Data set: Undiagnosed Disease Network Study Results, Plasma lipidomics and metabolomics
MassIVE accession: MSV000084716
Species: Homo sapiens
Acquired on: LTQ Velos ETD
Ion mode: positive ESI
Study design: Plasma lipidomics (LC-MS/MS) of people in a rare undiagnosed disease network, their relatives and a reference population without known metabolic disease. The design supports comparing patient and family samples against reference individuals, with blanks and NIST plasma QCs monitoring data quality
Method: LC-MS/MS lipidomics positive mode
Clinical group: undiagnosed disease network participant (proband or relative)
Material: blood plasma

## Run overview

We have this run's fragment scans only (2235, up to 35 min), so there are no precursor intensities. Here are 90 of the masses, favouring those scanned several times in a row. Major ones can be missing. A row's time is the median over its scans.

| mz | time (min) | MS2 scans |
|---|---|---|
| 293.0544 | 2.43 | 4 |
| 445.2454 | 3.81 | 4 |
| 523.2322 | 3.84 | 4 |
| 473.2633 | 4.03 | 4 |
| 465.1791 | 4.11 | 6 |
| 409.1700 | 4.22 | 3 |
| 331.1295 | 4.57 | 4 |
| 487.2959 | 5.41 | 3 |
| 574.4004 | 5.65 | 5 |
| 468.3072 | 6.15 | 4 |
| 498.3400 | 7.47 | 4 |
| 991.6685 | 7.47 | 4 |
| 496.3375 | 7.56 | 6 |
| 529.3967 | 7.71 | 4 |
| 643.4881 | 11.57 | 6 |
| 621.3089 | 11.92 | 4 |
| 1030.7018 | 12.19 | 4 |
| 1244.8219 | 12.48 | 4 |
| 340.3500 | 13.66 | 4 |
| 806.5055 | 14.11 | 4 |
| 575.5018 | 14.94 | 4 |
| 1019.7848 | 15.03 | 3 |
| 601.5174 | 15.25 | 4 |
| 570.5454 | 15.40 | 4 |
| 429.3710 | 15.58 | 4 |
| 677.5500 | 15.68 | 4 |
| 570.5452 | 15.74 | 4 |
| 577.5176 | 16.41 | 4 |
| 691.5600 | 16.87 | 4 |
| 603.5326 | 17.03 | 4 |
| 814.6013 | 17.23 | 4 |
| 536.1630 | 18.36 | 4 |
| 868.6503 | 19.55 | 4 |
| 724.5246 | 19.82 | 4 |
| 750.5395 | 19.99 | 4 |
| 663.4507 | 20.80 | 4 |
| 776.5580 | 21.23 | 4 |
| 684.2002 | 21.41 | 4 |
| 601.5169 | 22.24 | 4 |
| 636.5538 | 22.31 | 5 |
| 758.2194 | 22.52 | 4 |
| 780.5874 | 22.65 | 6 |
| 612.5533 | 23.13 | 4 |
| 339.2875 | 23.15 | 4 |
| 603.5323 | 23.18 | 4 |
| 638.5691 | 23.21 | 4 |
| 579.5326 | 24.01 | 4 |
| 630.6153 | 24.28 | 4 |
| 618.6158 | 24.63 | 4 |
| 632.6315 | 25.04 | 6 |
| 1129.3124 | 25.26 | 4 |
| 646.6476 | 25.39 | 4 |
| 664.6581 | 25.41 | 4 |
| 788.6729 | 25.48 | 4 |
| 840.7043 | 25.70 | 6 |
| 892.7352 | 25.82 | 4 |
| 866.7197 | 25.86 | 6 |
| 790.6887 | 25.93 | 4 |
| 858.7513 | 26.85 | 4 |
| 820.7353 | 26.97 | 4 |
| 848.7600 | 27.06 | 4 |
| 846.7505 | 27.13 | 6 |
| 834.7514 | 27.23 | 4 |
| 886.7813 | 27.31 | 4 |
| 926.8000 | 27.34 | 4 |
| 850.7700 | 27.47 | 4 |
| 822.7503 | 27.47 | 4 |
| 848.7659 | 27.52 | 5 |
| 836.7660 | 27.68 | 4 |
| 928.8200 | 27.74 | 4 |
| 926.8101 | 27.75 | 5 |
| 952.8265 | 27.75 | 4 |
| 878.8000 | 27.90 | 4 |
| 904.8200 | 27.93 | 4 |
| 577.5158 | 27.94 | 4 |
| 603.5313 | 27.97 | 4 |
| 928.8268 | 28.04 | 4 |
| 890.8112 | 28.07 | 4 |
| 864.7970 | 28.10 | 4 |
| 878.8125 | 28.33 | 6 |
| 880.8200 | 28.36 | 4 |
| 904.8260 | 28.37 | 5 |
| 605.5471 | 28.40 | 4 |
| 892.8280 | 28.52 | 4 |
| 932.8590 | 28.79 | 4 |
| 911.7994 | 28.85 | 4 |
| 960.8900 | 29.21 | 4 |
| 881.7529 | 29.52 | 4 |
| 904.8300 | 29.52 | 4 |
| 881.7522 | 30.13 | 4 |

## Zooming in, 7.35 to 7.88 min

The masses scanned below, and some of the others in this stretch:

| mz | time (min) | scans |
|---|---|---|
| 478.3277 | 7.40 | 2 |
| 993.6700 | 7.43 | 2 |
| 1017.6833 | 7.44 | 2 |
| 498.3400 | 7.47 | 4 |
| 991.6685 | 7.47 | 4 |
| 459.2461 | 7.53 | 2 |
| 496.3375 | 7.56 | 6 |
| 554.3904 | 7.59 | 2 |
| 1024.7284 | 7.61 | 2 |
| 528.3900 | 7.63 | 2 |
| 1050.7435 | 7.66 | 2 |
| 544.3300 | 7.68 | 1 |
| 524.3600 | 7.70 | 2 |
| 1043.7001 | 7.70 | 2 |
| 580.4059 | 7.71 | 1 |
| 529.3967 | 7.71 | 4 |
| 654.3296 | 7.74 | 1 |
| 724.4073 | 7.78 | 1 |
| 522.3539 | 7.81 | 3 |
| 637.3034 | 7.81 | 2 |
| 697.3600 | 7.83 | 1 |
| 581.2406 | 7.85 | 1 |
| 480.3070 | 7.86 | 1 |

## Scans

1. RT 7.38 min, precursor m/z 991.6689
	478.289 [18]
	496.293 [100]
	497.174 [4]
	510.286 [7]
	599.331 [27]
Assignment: Composition C48H101N2O14P2+; not identified further. A better scan would help confirm this.
Assigned peaks:
m/z 496.293 C23H48NO6P2+

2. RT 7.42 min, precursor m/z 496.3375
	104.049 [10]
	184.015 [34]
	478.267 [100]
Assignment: Tentative composition C24H51NO7P+. A better scan would help confirm this. Some main peaks are unassigned, so the spectrum may be mixed.

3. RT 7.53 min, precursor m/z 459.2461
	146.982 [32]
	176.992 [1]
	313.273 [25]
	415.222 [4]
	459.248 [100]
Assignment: Tentatively C=COP(=O)(O)OCC(O)COC(=O)CCCCCCCCCCCCCCC or a related isomer (C21H41O7P, [M+Na]+). Likely class: Glycerophospholipids.
Assigned peaks:
m/z 146.982 C2H5NaO4P+
m/z 313.273 C19H37O3+
m/z 459.248 C21H41NaO7P+ (precursor)
Structure candidates for C21H41O7P [M+Na]+, most likely first:
0.25 C=COP(=O)(O)OCC(O)COC(=O)CCCCCCCCCCCCCCC
0.10 CCCCCCCCCCCCCCCC(=O)OCC(O)COP1(=O)OCCO1 (in silico)
0.65 none of these

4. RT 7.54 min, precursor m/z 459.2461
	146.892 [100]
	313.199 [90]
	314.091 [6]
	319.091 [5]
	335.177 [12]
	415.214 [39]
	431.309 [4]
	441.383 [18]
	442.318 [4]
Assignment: Tentative composition C21H41NaO7P+. A better scan would help confirm this.

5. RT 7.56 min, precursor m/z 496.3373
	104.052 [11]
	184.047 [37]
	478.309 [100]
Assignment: Composition C24H51NO7P+; not identified further. A better scan would help confirm this.

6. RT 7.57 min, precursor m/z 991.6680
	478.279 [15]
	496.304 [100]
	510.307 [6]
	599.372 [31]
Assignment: Composition C48H101N2O14P2+; not identified further. A better scan would help confirm this.

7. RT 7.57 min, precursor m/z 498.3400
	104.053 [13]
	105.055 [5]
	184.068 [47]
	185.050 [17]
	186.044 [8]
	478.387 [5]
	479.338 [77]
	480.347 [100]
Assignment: Tentative composition C27H48NO7+. A better scan would help confirm this. Some main peaks are unassigned, so the spectrum may be mixed.

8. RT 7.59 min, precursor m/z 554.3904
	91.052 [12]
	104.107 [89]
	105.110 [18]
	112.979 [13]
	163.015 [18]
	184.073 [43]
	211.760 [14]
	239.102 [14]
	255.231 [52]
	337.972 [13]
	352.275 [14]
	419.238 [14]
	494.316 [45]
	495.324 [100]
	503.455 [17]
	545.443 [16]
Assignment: Tentative composition C26H57N3O7P+. A better scan would help confirm this.

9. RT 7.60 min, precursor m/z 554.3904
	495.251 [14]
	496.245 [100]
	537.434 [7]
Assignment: Tentative composition C26H57N3O7P+. A better scan would help confirm this. Some main peaks are unassigned, so the spectrum may be mixed.

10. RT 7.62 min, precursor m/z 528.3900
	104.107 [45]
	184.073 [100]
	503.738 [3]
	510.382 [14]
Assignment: Precursor loses H2O to 510.382. By mass alone: 104.107 C5H14NO+.

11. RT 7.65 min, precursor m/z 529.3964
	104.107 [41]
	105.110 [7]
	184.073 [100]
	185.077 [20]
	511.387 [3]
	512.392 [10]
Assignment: Tentative formulas, best first: C25H58N2O7P+ 0.46. By mass alone: 104.107 C5H14NO+.

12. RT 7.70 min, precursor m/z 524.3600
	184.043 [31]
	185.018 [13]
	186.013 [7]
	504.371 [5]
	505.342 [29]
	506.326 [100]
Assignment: Tentative composition C26H53NO7P+. The selected precursor is its M+2 isotope peak.

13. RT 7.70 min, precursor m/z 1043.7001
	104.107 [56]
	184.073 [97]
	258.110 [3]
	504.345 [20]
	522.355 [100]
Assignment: Composition C52H105N2O14P2+; not identified further. Likely class: Glycerophospholipids.
Assigned peaks:
m/z 104.107 C5H14NO+
m/z 184.073 C5H15NO4P+

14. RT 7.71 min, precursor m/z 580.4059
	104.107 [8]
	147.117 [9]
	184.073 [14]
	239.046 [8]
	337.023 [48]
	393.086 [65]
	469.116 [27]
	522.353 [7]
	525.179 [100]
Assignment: Tentative composition C28H59N3O7P+. A better scan would help confirm this. Some main peaks are unassigned, so the spectrum may be mixed.

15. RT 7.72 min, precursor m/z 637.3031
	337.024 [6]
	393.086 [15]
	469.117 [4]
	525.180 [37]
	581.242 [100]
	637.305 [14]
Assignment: Tentative formulas, best first: C29H49O15+ 0.86. The first would be C29H48O15 as [M+H]+. If C29H49O15+: assigned ions: 581.242 C25H41O15+, 525.180 C21H33O15+, 469.117 C17H25O15+, 393.086 C11H21O15+. Precursor loses C4H8 to 581.242.

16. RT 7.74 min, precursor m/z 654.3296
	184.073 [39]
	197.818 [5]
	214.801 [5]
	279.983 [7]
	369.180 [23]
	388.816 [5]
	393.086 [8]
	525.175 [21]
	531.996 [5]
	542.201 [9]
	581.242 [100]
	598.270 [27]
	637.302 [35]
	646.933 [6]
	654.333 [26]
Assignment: Tentative composition C33H54NO8P2+. This spectrum alone may not be enough to confirm it.
Assigned peaks:
m/z 184.073 C5H15NO4P+
m/z 369.180 C19H30O5P+
m/z 393.086 C15H23O8P2+
m/z 581.242 C29H43O8P2+
m/z 598.270 C29H46NO8P2+
m/z 637.302 C33H51O8P2+
m/z 654.333 C33H54NO8P2+ (precursor)

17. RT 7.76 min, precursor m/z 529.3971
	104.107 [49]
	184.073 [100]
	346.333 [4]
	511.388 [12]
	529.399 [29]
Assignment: Tentative formulas, best first: C32H53N2O4+ 0.81; C25H58N2O7P+ 0.17. The first would be C32H52N2O4 as [M+H]+. If C32H53N2O4+: fragment formulas: 511.388 C32H51N2O3+, 104.107 C5H14NO+. Precursor loses H2O to 511.388.

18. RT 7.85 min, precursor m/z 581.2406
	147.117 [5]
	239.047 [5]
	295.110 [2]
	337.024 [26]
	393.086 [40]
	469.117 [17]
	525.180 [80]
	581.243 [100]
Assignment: Precursor loses C4H8 to 525.180. By mass alone: 147.117 C11H15+.

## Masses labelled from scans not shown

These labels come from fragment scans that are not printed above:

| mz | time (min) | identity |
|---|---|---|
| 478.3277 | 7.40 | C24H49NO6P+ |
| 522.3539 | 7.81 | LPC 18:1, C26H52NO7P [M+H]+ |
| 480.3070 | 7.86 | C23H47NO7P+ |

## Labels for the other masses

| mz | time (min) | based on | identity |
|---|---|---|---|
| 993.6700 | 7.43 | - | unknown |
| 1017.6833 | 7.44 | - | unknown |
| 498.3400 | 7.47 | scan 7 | tentatively C27H48NO7+ (the spectrum may be mixed) |
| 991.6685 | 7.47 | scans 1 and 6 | probably C48H101N2O14P2+ |
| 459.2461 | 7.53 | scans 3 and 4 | tentatively C=COP(=O)(O)OCC(O)COC(=O)CCCCCCCCCCCCCCC or an isomer, C21H41O7P [M+Na]+ |
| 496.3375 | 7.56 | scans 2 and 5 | tentatively C24H51NO7P+ (the spectrum may be mixed) |
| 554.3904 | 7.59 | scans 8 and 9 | tentatively C26H57N3O7P+ |
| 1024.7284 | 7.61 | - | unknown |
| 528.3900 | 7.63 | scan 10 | unknown |
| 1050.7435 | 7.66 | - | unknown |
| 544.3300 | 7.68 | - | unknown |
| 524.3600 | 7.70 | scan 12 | perhaps an isotope peak of C26H53NO7P+ |
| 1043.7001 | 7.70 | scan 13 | C52H105N2O14P2+ |
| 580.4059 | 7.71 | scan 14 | tentatively C28H59N3O7P+ (the spectrum may be mixed) |
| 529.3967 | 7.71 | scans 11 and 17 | unknown |
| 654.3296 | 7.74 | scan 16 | tentatively C33H54NO8P2+ |
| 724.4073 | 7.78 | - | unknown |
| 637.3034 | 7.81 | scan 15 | unknown |
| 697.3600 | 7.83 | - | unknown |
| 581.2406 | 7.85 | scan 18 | unknown |